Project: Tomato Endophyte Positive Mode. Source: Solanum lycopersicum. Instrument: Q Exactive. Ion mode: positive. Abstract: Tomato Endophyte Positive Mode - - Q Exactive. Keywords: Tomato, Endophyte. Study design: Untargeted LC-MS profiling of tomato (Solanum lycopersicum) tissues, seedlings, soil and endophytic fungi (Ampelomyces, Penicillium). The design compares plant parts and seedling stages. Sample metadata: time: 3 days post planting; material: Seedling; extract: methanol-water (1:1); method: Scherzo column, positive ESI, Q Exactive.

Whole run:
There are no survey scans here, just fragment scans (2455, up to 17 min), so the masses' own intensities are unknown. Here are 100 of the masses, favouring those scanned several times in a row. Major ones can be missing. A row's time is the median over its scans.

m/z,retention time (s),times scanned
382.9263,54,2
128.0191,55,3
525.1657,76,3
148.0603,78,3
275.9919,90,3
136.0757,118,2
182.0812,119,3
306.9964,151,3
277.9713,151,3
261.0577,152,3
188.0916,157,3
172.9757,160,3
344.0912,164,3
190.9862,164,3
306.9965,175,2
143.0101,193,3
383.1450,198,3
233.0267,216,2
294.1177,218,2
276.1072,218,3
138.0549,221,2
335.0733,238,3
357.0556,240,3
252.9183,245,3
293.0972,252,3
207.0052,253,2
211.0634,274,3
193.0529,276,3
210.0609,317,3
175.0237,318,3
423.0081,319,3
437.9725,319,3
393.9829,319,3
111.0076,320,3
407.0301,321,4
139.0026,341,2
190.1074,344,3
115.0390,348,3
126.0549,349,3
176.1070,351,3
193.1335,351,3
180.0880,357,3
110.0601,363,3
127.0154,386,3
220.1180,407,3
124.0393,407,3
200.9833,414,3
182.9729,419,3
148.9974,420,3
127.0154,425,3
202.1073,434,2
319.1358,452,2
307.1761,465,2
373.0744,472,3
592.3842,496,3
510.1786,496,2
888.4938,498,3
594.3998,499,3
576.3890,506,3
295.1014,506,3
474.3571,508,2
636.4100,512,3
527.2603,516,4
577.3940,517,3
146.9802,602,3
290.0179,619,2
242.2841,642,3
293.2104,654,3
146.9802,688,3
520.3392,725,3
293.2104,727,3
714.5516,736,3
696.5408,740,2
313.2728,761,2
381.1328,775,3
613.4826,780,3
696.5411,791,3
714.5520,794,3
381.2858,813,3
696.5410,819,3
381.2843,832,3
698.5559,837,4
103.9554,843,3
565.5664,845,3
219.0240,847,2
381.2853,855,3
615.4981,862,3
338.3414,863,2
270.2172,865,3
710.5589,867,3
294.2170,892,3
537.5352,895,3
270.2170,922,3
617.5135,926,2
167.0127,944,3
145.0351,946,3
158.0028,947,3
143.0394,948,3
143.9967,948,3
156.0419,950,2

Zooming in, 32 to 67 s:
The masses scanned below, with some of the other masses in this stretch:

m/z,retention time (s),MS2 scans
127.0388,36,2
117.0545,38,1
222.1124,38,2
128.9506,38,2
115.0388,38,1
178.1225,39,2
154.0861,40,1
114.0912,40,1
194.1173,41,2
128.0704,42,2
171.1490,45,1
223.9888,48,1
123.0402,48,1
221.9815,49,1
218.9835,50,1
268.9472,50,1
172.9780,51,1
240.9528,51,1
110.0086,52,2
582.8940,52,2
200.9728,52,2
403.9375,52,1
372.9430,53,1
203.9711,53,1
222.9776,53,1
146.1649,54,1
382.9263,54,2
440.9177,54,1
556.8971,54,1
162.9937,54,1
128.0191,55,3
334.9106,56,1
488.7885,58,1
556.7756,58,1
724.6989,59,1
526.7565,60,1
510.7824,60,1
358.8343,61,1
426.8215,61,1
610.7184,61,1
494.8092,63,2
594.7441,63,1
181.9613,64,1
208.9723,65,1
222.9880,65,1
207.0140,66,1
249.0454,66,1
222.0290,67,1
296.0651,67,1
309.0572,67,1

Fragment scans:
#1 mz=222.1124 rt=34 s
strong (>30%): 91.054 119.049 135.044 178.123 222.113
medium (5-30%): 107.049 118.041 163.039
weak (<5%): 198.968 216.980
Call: Composition C12H16NO3+; not identified further.
Annotated peaks:
- 91.054: C7H7+
- 107.049: C7H7O+
- 118.041: C8H6O+•
- 119.049: C8H7O+
- 135.044: C8H7O2+ (loss of C4H9NO)
- 163.039: C9H7O3+ (loss of C3H9N)
- 178.123: C11H16NO+ (loss of CO2)
- 222.113: C12H16NO3+ (precursor)

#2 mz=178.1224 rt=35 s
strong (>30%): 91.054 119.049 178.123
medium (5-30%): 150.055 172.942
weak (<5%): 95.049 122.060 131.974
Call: Composition C11H16NO+; not identified further.
Annotated peaks:
- 91.054: C7H7+ (loss of C4H9NO)
- 119.049: C8H7O+ (loss of C3H9N)
- 178.123: C11H16NO+ (precursor)
Structure candidates for C11H16NO [M]+, most likely first:
- [(E)-2-(4-hydroxyphenyl)ethenyl]-trimethylazanium, C[N+](C)(C)C=Cc1ccc(O)cc1 12%
- trimethyl(phenacyl)azanium, C[N+](C)(C)CC(=O)c1ccccc1 10%
- trimethyl-(4-methylbenzoyl)azanium, Cc1ccc(C(=O)[N+](C)(C)C)cc1 6%
- (2-formylphenyl)methyl-trimethylazanium, C[N+](C)(C)Cc1ccccc1C=O 5%
- something else 67%

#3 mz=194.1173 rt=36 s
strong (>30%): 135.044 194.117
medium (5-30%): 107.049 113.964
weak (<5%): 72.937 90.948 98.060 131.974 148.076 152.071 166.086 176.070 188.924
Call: Composition C11H16NO2+; not identified further.
Annotated peaks:
- 107.049: C7H7O+ (loss of C4H9NO)
- 135.044: C8H7O2+ (loss of C3H9N)
- 194.117: C11H16NO2+ (precursor)

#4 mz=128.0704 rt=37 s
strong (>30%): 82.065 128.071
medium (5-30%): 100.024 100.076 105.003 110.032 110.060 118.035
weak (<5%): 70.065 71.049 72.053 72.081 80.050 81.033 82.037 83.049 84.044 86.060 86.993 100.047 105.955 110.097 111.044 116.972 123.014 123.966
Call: Composition C6H10NO2+; not identified further.
Annotated peaks:
- 80.050: C5H6N+ (loss of CH4O2)
- 82.065: C5H8N+ (loss of CH2O2)
- 83.049: C5H7O+ (loss of CH3NO)
- 86.060: C4H8NO+ (loss of C2H2O)
- 100.076: C5H10NO+ (loss of CO)
- 110.060: C6H8NO+ (loss of H2O)
- 128.071: C6H10NO2+ (precursor)

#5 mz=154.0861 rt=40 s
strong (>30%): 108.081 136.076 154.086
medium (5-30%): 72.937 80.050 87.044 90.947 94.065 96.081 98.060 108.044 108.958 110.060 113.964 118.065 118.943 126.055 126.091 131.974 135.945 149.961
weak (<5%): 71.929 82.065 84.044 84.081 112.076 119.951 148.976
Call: Composition C8H12NO2+; not identified further.
Annotated peaks:
- 80.050: C5H6N+ (loss of C3H6O2)
- 82.065: C5H8N+ (loss of C3H4O2)
- 87.044: C4H7O2+ (loss of C4H5N)
- 94.065: C6H8N+ (loss of C2H4O2)
- 96.081: C6H10N+ (loss of C2H2O2)
- 98.060: C5H8NO+ (loss of C3H4O)
- 108.044: C6H6NO+ (loss of C2H6O)
- 108.081: C7H10N+ (loss of CH2O2)
- 110.060: C6H8NO+ (loss of C2H4O)
- 112.076: C6H10NO+ (loss of C2H2O)
- 118.065: C8H8N+ (loss of 2 H2O)
- 126.055: C6H8NO2+ (loss of C2H4)
- 126.091: C7H12NO+ (loss of CO)
- 136.076: C8H10NO+ (loss of H2O)
- 154.086: C8H12NO2+ (precursor)

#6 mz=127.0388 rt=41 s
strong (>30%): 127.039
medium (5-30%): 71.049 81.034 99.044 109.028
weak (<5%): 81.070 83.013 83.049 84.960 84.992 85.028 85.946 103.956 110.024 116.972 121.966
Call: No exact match. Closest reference: patulin, O=C1C=C2C(=CCOC2O)O1 ([M+H]+ 155.0339), shifted by -27.9949 (-CO). 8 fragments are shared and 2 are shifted. That gives C6H6O3 ([M+H]+). The formula is firmer than the structure.
Annotated peaks:
- 71.049: C4H7O+ (loss of C2O2)
- 81.034: C5H5O+ (loss of CH2O2)
- 83.013: C4H3O2+ (loss of C2H4O)
- 83.049: C5H7O+ (loss of CO2)
- 85.028: C4H5O2+ (loss of C2H2O)
- 99.044: C5H7O2+ (loss of CO)
- 109.028: C6H5O2+ (loss of H2O)
- 127.039: C6H7O3+ (precursor)

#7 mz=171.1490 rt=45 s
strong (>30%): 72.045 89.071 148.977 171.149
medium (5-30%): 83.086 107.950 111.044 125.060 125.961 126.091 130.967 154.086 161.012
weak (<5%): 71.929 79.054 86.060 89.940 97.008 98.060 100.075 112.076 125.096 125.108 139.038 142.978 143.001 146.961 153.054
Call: C9H19N2O+; most likely C9H18N2O as [M+H]+. No structure assigned.
Annotated peaks:
- 72.045: C3H6NO+ (loss of C6H13N)
- 83.086: C6H11+ (loss of C3H8N2O)
- 89.071: C3H9N2O+ (loss of C6H10)
- 126.091: C7H12NO+ (loss of C2H7N)
- 171.149: C9H19N2O+ (precursor)
Structure candidates for C9H18N2O [M+H]+, most likely first:
- 3-Cyclohexyl-1,1-dimethylurea, CN(C)C(=O)NC1CCCCC1 27%
- something else 73%

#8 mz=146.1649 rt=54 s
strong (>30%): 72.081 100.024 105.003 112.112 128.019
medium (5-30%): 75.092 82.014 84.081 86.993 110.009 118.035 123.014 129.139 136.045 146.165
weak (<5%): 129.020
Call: [M+H]+ of C7H19N3, probably spermidine, NCCCCNCCCN. Much of the strong signal is not assigned to this ion.

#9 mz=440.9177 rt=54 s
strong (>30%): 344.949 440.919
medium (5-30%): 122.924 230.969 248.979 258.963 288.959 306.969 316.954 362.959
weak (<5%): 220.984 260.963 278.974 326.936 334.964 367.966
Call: Reads as inorganic or metal-containing ion.

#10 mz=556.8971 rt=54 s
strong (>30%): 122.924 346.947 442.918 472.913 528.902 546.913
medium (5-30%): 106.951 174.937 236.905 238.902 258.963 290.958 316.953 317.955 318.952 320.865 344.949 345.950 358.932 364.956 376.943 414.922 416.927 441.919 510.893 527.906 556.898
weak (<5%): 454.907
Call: Reads as inorganic or metal-containing ion.

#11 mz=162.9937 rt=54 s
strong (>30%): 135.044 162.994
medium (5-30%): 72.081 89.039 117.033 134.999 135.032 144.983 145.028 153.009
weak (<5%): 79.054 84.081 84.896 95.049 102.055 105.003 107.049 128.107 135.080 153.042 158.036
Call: Likely calcium adduct ion: CaC6H5NO2+. This scan alone may not settle the call.

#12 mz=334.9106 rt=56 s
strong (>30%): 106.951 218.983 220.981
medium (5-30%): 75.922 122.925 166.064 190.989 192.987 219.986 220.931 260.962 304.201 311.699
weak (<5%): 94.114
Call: Reads as inorganic or metal-containing ion.

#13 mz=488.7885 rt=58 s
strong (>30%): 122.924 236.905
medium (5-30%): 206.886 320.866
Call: Reads as inorganic or metal-containing ion.

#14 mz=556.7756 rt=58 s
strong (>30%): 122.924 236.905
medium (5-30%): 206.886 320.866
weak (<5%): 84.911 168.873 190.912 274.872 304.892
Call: Reads as inorganic or metal-containing ion.

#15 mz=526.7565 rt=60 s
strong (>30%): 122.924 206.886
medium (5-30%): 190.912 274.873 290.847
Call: Reads as inorganic or metal-containing ion.

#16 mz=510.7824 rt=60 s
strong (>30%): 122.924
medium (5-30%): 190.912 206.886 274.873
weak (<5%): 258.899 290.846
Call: Reads as inorganic or metal-containing ion.

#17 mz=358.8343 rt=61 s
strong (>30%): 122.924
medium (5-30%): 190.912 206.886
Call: Reads as inorganic or metal-containing ion.

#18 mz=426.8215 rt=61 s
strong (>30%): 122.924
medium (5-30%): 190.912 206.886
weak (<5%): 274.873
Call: Reads as inorganic or metal-containing ion.

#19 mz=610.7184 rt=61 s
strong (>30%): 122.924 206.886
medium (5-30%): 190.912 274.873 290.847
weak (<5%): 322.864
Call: Reads as inorganic or metal-containing ion.

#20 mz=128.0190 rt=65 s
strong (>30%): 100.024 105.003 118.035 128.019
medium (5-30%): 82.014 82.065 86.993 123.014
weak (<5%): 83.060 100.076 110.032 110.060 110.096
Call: Likely magnesium adduct ion: MgC3H6NO3+.

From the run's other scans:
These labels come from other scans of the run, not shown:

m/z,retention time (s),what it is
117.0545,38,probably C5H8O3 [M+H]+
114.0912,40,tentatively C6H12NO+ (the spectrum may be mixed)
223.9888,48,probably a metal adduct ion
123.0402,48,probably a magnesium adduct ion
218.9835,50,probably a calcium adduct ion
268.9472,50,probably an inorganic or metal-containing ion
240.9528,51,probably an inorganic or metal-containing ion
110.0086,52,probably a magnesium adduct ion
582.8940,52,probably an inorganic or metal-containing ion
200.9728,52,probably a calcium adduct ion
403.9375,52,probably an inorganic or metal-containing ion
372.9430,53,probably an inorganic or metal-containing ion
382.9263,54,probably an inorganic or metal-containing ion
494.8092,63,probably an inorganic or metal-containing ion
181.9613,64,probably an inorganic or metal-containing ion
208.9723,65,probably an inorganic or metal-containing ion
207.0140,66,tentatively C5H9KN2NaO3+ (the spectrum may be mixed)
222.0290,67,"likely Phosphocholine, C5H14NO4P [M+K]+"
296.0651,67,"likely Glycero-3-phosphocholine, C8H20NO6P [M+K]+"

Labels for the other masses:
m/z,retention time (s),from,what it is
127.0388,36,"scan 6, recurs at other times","probably C6H6O3 [M+H]+ (perhaps background, or a peak's tail)"
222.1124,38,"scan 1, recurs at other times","C12H16NO3+ (perhaps background, or a peak's tail)"
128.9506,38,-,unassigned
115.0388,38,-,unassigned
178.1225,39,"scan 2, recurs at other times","C11H16NO+ (perhaps background, or a peak's tail)"
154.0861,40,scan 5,C8H12NO2+
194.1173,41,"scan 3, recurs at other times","C11H16NO2+ (perhaps background, or a peak's tail)"
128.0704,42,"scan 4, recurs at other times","C6H10NO2+ (perhaps background, or a peak's tail)"
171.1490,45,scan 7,probably C9H18N2O [M+H]+
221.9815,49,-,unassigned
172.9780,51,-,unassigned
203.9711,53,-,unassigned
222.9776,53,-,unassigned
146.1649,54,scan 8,"likely spermidine, C7H19N3 [M+H]+ (the spectrum may be mixed)"
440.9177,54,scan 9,probably an inorganic or metal-containing ion
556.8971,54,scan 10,probably an inorganic or metal-containing ion
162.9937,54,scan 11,probably a calcium adduct ion
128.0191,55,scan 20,probably a magnesium adduct ion
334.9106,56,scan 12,probably an inorganic or metal-containing ion
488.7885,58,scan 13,probably an inorganic or metal-containing ion
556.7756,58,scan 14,probably an inorganic or metal-containing ion
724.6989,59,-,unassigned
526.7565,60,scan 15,probably an inorganic or metal-containing ion
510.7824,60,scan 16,probably an inorganic or metal-containing ion
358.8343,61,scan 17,probably an inorganic or metal-containing ion
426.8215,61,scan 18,probably an inorganic or metal-containing ion
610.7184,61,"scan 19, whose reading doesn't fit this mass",unassigned
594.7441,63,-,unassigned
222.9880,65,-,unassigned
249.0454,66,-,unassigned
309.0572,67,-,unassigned